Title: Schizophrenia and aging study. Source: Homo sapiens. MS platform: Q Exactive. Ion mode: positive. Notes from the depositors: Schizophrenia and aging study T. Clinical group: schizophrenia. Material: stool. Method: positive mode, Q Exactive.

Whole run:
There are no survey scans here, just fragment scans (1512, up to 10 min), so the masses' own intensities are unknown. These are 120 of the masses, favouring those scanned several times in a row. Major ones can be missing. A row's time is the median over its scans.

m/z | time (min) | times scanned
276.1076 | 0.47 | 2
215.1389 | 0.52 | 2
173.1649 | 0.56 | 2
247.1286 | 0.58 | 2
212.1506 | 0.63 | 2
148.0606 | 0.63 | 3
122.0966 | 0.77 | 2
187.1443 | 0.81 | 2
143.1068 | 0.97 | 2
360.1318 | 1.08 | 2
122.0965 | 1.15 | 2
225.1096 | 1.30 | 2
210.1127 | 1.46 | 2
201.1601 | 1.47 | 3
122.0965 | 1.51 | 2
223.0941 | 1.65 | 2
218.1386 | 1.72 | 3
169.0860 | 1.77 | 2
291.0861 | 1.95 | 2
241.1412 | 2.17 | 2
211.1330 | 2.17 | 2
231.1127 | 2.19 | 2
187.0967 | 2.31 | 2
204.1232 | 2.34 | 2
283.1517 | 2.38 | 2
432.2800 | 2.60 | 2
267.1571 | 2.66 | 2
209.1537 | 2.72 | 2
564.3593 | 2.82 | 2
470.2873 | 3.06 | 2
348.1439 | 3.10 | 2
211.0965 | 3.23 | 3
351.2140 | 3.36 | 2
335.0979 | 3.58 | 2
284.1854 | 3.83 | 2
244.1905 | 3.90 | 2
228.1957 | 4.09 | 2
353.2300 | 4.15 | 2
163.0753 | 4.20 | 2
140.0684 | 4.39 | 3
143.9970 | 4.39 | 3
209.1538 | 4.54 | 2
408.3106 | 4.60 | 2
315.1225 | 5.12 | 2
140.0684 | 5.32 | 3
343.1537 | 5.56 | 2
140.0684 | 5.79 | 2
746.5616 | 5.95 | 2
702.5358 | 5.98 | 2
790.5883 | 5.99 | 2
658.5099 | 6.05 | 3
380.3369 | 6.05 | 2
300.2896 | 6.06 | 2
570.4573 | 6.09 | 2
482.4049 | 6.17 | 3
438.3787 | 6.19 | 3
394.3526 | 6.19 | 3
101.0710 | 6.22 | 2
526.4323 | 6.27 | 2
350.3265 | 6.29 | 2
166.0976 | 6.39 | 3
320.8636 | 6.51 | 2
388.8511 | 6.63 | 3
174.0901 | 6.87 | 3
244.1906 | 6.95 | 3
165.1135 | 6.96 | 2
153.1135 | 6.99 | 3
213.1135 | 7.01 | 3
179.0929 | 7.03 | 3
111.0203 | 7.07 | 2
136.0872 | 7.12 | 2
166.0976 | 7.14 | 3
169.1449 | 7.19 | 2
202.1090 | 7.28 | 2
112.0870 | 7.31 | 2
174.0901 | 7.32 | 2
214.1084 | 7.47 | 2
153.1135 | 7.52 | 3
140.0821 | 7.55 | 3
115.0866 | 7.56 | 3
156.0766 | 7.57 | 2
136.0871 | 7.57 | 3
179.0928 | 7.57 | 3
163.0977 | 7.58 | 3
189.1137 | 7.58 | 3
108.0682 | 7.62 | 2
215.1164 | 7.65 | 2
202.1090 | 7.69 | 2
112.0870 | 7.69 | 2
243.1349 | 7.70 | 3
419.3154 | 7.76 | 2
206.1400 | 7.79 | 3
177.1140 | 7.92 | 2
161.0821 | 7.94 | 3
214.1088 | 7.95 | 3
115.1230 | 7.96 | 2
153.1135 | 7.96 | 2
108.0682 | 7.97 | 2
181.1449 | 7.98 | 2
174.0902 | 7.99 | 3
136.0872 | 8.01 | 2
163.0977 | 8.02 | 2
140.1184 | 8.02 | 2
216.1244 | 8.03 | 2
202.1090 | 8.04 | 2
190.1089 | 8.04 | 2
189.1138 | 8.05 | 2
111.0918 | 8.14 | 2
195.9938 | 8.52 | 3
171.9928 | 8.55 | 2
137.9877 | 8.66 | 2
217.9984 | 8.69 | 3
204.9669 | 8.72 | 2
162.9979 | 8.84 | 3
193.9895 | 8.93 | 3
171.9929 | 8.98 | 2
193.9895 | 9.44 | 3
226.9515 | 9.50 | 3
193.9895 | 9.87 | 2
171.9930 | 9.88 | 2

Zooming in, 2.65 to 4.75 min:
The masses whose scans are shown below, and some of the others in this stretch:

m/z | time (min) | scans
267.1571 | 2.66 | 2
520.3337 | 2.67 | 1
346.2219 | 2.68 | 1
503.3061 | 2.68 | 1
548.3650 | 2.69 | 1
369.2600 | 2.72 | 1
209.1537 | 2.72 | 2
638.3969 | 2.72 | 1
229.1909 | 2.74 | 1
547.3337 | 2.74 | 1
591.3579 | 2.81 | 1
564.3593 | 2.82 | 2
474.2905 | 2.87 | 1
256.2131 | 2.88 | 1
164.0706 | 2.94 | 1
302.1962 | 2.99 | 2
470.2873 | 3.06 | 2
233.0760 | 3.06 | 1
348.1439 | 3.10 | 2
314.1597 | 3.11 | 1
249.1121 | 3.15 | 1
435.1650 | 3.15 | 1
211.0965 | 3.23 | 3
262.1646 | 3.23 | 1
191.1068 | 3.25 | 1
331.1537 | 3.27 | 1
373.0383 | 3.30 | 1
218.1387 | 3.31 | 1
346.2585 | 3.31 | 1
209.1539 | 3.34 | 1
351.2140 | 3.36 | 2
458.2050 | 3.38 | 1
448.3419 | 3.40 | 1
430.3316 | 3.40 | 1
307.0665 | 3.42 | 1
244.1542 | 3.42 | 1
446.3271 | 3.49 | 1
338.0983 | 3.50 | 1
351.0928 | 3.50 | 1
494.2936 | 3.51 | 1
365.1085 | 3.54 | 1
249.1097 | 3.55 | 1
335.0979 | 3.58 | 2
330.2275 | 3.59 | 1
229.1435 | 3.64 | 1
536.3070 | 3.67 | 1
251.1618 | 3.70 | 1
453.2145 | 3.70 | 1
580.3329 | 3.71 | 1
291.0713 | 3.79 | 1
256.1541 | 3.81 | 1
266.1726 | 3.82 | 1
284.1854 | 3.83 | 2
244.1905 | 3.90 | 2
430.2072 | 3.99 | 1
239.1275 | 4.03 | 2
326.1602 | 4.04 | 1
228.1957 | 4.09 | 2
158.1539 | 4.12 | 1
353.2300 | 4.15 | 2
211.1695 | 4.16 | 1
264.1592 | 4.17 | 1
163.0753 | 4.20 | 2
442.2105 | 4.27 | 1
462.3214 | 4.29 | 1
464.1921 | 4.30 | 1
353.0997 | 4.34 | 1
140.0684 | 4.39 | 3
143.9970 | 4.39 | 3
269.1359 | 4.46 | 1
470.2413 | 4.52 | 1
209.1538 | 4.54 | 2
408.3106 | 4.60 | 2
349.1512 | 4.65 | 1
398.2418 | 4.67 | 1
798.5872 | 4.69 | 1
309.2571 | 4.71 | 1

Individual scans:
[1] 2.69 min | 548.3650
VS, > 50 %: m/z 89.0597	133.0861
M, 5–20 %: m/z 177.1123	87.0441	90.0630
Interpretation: Assigned ions: 133.0861 C6H13O3+, 89.0597 C4H9O2+. Likely formula C24H50O12 ([M+NH4]+, ion C24H54NO12+). Estimated probability 0.93. Class: Organooxygen compounds.
Structure candidates for C24H50O12 [M+NH4]+, most likely first:
  CCOCCOCCOCCOCCOCCOCCOCCOCCOCCOCCOCCO (in silico): 0.13
  not listed: 0.87

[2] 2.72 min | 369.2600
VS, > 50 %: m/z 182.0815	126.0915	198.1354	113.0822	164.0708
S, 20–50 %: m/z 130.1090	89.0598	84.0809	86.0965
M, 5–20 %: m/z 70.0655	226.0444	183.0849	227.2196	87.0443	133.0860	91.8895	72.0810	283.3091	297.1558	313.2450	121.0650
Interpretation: Fragments with one fitting formula: 126.0915 C7H12NO+, 113.0822 C4H9N4+, 89.0598 C4H9O2+, 86.0965 C5H12N+, 84.0809 C5H10N+. Often a marker: 89.0598 (polyethylene glycol unit), 86.0965 (leucine or isoleucine immonium), 84.0809 (lysine or pipecolate immonium); isomers are possible.

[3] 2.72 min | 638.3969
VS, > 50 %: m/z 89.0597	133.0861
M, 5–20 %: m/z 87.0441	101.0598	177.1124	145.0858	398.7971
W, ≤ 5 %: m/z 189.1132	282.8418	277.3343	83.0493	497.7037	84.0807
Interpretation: Peaks explained: 133.0861 C6H13O3+, 101.0598 C5H9O2+, 89.0597 C4H9O2+, 87.0441 C4H7O2+. Likely formula C27H56O15 ([M+NH4]+, ion C27H60NO15+). Estimated probability 0.92. Class: Glycerolipids.
Structure candidates for C27H56O15 [M+NH4]+, most likely first:
  OCCOCCOCCOCCOCCOCCOCCOCCOCCOCCOCCOCOCCOCCO: 0.11
  OCCOCCOCCOCCOCCOCCOCC(O)COCCOCCOCCOCCOCCOCCO (in silico): 0.10
  not listed: 0.79

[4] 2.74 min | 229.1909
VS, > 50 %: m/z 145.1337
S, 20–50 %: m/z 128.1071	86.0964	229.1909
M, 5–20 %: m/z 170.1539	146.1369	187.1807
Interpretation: Fragments: 145.1337 C7H17N2O+, 128.1071 C7H14NO+. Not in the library, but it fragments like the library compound (CCC(=O)NCCCCCNC(C)=O) offset by +28.0313 = +C2H4. Formula C12H24N2O2, [M+H]+.

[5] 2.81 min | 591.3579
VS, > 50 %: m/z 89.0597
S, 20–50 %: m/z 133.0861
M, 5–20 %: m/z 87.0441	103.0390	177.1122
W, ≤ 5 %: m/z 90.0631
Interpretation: Assigned ions: 177.1122 C8H17O4+, 133.0861 C6H13O3+, 89.0597 C4H9O2+, 87.0441 C4H7O2+. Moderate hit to HO-PEG13-OH, OCCOCCOCCOCCOCCOCCOCCOCCOCCOCCOCCOCCOCCO; C26H54O14 as [M+H]+. The formula is firmer than the structure.

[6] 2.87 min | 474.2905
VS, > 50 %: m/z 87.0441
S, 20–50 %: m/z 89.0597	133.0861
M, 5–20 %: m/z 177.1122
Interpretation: Fragments: 133.0861 C6H13O3+, 89.0597 C4H9O2+, 87.0441 C4H7O2+. Likely formula C20H40O11 ([M+NH4]+, ion C20H44NO11+). Estimated probability 0.99.
Structure candidates for C20H40O11 [M+NH4]+, most likely first:
  CC(=O)OCCOCCOCCOCCOCCOCCOCCOCCOCCO (in silico): 0.23
  not listed: 0.77

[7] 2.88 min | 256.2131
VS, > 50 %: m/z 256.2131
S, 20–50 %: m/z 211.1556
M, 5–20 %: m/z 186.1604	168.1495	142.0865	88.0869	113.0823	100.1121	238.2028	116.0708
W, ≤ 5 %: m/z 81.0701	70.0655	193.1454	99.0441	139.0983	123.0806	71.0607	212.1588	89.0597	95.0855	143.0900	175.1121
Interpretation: Losses from the precursor: H2O to 238.2028, C2H7N to 211.1556. Formula candidates: C12H26N5O+, score 0.84. If right, neutral C12H25N5O, [M+H]+. If C12H26N5O+: assigned product ions: 211.1556 C10H19N4O+, 186.1604 C9H20N3O+, 168.1495 C9H18N3+.

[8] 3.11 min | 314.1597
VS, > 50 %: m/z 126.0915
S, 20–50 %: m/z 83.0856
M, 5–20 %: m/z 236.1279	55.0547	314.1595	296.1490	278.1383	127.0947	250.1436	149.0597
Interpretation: Assigned product ions: 296.1490 C15H22NO5+, 278.1383 C15H20NO4+, 236.1279 C13H18NO3+, 126.0915 C7H12NO+, 83.0856 C6H11+, 55.0547 C4H7+. The ion is C15H24NO6+. Estimated probability 0.97. Class: Carboxylic acids and derivatives.

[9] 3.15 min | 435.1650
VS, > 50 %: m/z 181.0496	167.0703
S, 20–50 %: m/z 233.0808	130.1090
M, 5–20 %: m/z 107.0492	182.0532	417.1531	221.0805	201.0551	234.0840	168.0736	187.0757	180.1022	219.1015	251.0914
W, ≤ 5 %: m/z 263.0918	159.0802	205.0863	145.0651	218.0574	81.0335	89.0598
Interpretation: Assigned ions: 417.1531 C22H25O8+, 233.0808 C13H13O4+, 221.0805 C12H13O4+, 181.0496 C9H9O4+, 167.0703 C9H11O3+, 107.0492 C7H7O+. Likely formula C22H26O9 ([M+H]+, ion C22H27O9+). Estimated probability 0.95.
Structure candidates for C22H26O9 [M+H]+, most likely first:
  Ciwujiatone, COc1cc(C(=O)C2COC(c3cc(OC)c(O)c(OC)c3)C2CO)cc(OC)c1O: 0.45
  COc1cc(C2OCC3C2COC3(O)c2cc(OC)c(O)c(OC)c2)cc(OC)c1O (in silico): 0.03
  not listed: 0.52

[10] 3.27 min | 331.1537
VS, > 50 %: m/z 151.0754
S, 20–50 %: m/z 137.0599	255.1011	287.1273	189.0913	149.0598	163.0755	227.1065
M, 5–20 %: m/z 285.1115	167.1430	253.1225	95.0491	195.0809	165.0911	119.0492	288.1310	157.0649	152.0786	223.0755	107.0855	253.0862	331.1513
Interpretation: The ion is C19H23O5+. Estimated probability 1.00.

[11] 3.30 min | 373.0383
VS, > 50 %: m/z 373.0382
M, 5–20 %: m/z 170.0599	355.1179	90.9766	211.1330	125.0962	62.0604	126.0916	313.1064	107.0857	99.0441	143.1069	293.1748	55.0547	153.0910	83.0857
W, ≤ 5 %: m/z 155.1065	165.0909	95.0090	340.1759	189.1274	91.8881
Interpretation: Fragments with one fitting formula: 126.0916 C7H12NO+, 125.0962 C8H13O+, 107.0857 C8H11+, 99.0441 C5H7O2+, 62.0604 C2H8NO+.

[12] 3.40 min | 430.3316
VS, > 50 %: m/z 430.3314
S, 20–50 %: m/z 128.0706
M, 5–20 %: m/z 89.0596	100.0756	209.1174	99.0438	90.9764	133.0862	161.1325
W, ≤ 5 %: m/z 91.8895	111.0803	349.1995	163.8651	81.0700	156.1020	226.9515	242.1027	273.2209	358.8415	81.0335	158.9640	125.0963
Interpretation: Fragments: 128.0706 C6H10NO2+, 100.0756 C5H10NO+. The ion is C27H44NO3+. Estimated probability 0.92.

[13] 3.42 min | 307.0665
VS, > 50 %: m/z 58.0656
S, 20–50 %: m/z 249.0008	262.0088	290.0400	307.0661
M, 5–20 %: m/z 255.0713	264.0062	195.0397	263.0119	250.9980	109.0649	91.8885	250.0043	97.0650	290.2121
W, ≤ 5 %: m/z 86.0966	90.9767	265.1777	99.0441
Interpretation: Fragment formulas: 290.0400 C15H13ClNOS+, 262.0088 C13H9ClNOS+, 109.0649 C7H9O+, 97.0650 C6H9O+, 86.0966 C5H12N+, 58.0656 C3H8N+. Likely formula C15H15ClN2OS ([M+H]+, ion C15H16ClN2OS+). Estimated probability 0.92.
Structure candidates for C15H15ClN2OS [M+H]+, most likely first:
  3-(2-chloro-5-oxo-10-phenothiazinyl)-1-propanamine, NCCCN1c2ccccc2S(=O)c2ccc(Cl)cc21: 0.39
  10-(3-aminopropyl)-8-chlorophenothiazin-3-ol, NCCCN1c2ccc(O)cc2Sc2ccc(Cl)cc21: 0.08
  10-(3-aminopropyl)-2-chlorophenothiazin-3-ol, NCCCN1c2ccccc2Sc2cc(O)c(Cl)cc21 (in silico): 0.04
  not listed: 0.49

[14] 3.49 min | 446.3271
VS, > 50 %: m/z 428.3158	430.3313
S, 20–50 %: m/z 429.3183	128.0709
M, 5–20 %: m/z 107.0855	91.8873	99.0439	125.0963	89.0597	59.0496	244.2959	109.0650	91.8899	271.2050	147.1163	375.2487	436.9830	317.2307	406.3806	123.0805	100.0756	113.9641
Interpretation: Assigned ions: 428.3158 C27H42NO3+, 128.0709 C6H10NO2+, 107.0855 C8H11+. The ion is C27H44NO4+. Estimated probability 0.99. Class: Steroids and steroid derivatives.

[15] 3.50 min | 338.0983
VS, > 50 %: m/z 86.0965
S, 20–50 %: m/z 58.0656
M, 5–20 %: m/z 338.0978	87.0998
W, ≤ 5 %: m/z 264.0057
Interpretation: Fragments with one fitting formula: 86.0965 C5H12N+, 58.0656 C3H8N+. Often a marker: 86.0965 (leucine or isoleucine immonium); isomers are possible. Formula candidates: C14H16N3O7+, score 0.83. If right, neutral C14H15N3O7, [M+H]+.

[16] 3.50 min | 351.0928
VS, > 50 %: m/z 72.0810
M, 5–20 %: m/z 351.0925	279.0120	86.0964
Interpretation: Likely formula C17H19ClN2O2S ([M+H]+, ion C17H20ClN2O2S+). Estimated probability 0.80.
Structure candidates for C17H19ClN2O2S [M+H]+, most likely first:
  CNCCCN1c2cc(Cl)ccc2Sc2cc(OC)c(O)cc21: 0.16
  CNCCCN1c2cc(Cl)ccc2Sc2cc(O)c(OC)cc21: 0.11
  CNCCCN1c2cc(Cl)ccc2S(=O)c2cc(OC)ccc21 (in silico): 0.11
  not listed: 0.62

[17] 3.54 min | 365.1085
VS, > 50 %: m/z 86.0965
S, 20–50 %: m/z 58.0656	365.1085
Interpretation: Fragments: 86.0965 C5H12N+, 58.0656 C3H8N+. Likely formula C18H21ClN2O2S ([M+H]+, ion C18H22ClN2O2S+). Estimated probability 0.72.
Structure candidates for C18H21ClN2O2S [M+H]+, most likely first:
  COc1c(O)ccc2c1N(CCCN(C)C)c1cc(Cl)ccc1S2: 0.12
  CCN(CC)CC(=O)Nc1sc(C)cc1C(=O)c1ccc(Cl)cc1: 0.09
  COc1ccc2c(c1)S(=O)c1ccc(Cl)cc1N2CCCN(C)C: 0.07
  COc1cc(O)cc2c1N(CCCN(C)C)c1cc(Cl)ccc1S2: 0.07
  not listed: 0.65

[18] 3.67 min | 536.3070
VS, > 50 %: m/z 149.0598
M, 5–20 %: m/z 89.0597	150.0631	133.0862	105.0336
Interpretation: Peaks explained: 149.0598 C9H9O2+, 133.0862 C6H13O3+, 89.0597 C4H9O2+. [M+NH4]+ of C25H42O11; best candidate, uncertain: O=C(OCCOCCOCCOCCOCCOCCOCCOCCOCCO)c1ccccc1. Estimated probability 0.68.
Structure candidates for C25H42O11 [M+NH4]+, most likely first:
  O=C(OCCOCCOCCOCCOCCOCCOCCOCCOCCO)c1ccccc1: 0.68
  not listed: 0.32

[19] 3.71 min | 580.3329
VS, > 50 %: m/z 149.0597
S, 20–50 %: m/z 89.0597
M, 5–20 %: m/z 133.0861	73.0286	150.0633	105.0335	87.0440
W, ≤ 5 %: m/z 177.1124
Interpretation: Assigned product ions: 149.0597 C9H9O2+, 133.0861 C6H13O3+, 105.0335 C7H5O+, 89.0597 C4H9O2+, 87.0440 C4H7O2+, 73.0286 C3H5O2+. [M+NH4]+ of C27H46O12, probably O=C(OCCOCCOCCOCCOCCOCCOCCOCCOCCOCCO)c1ccccc1. Estimated probability 0.70.
Structure candidates for C27H46O12 [M+NH4]+, most likely first:
  O=C(OCCOCCOCCOCCOCCOCCOCCOCCOCCOCCO)c1ccccc1: 0.70
  not listed: 0.30

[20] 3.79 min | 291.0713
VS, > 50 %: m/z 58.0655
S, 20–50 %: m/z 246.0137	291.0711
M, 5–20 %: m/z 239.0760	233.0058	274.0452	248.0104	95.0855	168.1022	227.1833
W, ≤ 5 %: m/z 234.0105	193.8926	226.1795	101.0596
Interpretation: Assigned product ions: 274.0452 C15H13ClNS+, 246.0137 C13H9ClNS+, 95.0855 C7H11+, 58.0655 C3H8N+. Likely formula C15H15ClN2S ([M+H]+, ion C15H16ClN2S+). Estimated probability 0.99. Class: Benzothiazines.
Structure candidates for C15H15ClN2S [M+H]+, most likely first:
  3-(2-chloro-10-phenothiazinyl)-1-propanamine, NCCCN1c2ccccc2Sc2ccc(Cl)cc21: 0.46
  not listed: 0.54

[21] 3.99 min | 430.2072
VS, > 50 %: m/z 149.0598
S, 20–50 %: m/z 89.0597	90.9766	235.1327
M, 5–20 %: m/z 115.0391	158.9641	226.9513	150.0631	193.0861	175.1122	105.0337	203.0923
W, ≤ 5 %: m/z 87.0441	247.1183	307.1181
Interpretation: Fragments: 149.0598 C9H9O2+, 89.0597 C4H9O2+. Likely formula C20H28O9 ([M+NH4]+, ion C20H32NO9+). Estimated probability 0.97. Class: Benzene and substituted derivatives.
Structure candidates for C20H28O9 [M+NH4]+, most likely first:
  O=C(CCCC(=O)OCCOCCOC(=O)c1ccccc1)OCCOCCO (in silico): 0.12
  not listed: 0.88

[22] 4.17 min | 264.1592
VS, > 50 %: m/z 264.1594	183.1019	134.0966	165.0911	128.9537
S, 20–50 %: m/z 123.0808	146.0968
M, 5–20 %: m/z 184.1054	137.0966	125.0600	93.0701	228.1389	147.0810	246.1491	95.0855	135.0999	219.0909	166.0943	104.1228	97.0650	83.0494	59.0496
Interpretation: Fragment formulas: 183.1019 C10H15O3+, 165.0911 C10H13O2+, 146.0968 C10H12N+, 137.0966 C9H13O+, 134.0966 C9H12N+, 123.0808 C8H11O+. The ion is C15H22NO3+. Estimated probability 0.99.

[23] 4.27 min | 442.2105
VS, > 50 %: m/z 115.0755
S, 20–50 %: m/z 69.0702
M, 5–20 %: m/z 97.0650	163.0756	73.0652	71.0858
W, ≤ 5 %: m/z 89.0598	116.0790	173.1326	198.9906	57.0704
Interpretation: Fragment formulas: 115.0755 C6H11O2+, 69.0702 C5H9+. Likely formula C18H32O9S ([M+NH4]+, ion C18H36NO9S+). Estimated probability 0.91.

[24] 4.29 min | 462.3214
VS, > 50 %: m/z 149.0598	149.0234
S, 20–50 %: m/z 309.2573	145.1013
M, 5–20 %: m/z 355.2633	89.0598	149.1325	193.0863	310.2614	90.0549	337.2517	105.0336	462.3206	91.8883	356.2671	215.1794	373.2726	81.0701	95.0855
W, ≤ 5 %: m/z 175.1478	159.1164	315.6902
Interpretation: Fragments: 149.0598 C9H9O2+, 149.0234 C8H5O3+. Ion formula probably C27H44NO5+. Estimated probability 0.69.

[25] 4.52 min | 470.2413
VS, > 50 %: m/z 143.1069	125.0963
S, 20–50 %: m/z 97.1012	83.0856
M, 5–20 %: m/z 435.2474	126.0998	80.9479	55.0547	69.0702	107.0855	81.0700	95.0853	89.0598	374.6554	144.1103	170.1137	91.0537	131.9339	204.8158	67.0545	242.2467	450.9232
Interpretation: Fragment formulas: 143.1069 C8H15O2+, 125.0963 C8H13O+, 97.1012 C7H13+, 83.0856 C6H11+, 69.0702 C5H9+, 55.0547 C4H7+. Likely formula C20H36O9S ([M+NH4]+, ion C20H40NO9S+). Estimated probability 0.91. Class: Fatty Acyls.

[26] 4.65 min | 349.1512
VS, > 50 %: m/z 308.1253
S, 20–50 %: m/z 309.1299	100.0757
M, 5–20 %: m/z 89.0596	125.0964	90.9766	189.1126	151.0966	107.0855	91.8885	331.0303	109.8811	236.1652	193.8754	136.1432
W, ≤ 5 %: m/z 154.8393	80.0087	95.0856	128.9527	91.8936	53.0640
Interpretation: Fragments with one fitting formula: 151.0966 C6H15O4+, 125.0964 C8H13O+, 107.0855 C8H11+, 100.0757 C5H10NO+, 89.0596 C4H9O2+.

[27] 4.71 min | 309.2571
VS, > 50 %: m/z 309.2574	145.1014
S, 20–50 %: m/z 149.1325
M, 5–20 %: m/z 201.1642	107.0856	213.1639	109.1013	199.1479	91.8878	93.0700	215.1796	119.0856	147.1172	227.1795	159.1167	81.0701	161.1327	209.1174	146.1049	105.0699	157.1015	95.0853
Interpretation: The ion is C23H33+. May be an in-source fragment. Estimated probability 0.90.

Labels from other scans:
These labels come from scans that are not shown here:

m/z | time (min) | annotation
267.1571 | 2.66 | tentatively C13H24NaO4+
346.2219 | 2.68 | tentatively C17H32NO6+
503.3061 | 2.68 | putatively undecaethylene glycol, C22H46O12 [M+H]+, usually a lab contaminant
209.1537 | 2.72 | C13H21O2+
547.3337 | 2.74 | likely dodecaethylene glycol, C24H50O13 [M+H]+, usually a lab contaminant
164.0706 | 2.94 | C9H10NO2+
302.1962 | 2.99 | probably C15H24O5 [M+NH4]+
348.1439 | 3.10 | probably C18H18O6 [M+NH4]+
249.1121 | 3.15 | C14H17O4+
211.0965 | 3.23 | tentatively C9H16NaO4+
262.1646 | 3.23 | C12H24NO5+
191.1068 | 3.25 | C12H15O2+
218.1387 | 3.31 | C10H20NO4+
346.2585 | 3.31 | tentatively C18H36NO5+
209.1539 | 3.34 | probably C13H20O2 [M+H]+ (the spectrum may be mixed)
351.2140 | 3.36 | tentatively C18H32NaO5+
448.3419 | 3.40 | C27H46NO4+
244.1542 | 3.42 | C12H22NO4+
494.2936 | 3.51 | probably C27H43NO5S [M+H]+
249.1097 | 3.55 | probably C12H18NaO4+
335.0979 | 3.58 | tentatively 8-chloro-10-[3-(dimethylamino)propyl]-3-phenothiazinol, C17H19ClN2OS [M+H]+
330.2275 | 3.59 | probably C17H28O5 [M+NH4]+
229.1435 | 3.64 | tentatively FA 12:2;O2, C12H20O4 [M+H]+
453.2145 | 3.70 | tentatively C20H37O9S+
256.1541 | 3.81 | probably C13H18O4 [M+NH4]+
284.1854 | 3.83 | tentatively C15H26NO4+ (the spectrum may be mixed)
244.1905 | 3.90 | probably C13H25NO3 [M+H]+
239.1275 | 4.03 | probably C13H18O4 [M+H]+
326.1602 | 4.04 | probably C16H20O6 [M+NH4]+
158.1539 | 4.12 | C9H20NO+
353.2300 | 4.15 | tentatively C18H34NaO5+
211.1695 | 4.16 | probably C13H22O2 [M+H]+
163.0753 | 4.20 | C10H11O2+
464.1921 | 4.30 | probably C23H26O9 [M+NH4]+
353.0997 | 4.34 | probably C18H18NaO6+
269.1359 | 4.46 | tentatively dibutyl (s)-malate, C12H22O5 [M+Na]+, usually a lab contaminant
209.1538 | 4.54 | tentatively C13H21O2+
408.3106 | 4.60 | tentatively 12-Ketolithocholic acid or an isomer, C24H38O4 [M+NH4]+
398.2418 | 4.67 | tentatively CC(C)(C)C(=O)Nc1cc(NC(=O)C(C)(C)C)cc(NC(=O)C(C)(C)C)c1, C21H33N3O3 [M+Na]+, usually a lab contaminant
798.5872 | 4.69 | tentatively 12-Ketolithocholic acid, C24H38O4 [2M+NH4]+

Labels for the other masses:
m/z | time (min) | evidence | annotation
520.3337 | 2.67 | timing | probably [M+NH4]+ of the molecule that gives 503.3061 (putatively undecaethylene glycol), usually a lab contaminant
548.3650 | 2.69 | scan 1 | probably C24H50O12 [M+NH4]+, in a PEG-type series, so probably a contaminant
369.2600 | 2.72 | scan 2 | no label
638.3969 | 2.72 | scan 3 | probably C27H56O15 [M+NH4]+
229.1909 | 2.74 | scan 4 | probably C12H24N2O2 [M+H]+
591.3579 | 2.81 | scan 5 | tentatively HO-PEG13-OH or an isomer, C26H54O14 [M+H]+, usually a lab contaminant
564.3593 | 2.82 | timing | probably [M+NH4]+ of the molecule that gives 547.3337 (likely dodecaethylene glycol), usually a lab contaminant
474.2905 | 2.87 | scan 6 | probably C20H40O11 [M+NH4]+
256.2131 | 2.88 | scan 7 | no label
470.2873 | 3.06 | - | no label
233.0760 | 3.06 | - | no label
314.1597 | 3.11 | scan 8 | C15H24NO6+
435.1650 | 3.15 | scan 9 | probably C22H26O9 [M+H]+
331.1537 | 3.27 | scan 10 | C19H23O5+
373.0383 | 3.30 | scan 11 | no label
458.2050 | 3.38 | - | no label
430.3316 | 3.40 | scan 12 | C27H44NO3+
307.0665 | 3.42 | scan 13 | probably C15H15ClN2OS [M+H]+
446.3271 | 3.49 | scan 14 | C27H44NO4+
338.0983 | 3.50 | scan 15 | no label
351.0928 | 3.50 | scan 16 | probably C17H19ClN2O2S [M+H]+
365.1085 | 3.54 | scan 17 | probably C18H21ClN2O2S [M+H]+
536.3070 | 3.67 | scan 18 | tentatively O=C(OCCOCCOCCOCCOCCOCCOCCOCCOCCO)c1ccccc1, C25H42O11 [M+NH4]+, usually a lab contaminant
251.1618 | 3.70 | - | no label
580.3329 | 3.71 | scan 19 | likely O=C(OCCOCCOCCOCCOCCOCCOCCOCCOCCOCCO)c1ccccc1, C27H46O12 [M+NH4]+, usually a lab contaminant
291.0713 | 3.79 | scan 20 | probably C15H15ClN2S [M+H]+
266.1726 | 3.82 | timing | probably [M+Na]+ of the molecule that gives 244.1905 (C13H25NO3)
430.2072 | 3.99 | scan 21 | probably C20H28O9 [M+NH4]+
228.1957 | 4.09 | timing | probably [M+NH4]+ of the molecule that gives 211.1695 (C13H22O2)
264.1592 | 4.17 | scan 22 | C15H22NO3+
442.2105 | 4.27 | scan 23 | probably C18H32O9S [M+NH4]+
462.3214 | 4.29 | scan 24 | tentatively C27H44NO5+
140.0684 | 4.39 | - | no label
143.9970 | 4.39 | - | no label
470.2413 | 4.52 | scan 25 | probably C20H36O9S [M+NH4]+
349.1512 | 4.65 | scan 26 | no label
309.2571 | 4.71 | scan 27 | probably C23H33+

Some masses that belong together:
- At 2.68 min, 2 masses probably come from one molecule, putatively undecaethylene glycol (C22H46O12), usually a lab contaminant: 503.3061 [M+H]+ and 520.3337 [M+NH4]+.
- At 2.74 min, 2 masses probably come from one molecule, likely dodecaethylene glycol (C24H50O13), usually a lab contaminant: 547.3337 [M+H]+ and 564.3593 [M+NH4]+.
- At 3.90 min, 2 masses probably come from one molecule, C13H25NO3: 244.1905 [M+H]+ and 266.1726 [M+Na]+.
- At 4.16 min, 2 masses probably come from one molecule, C13H22O2: 211.1695 [M+H]+ and 228.1957 [M+NH4]+.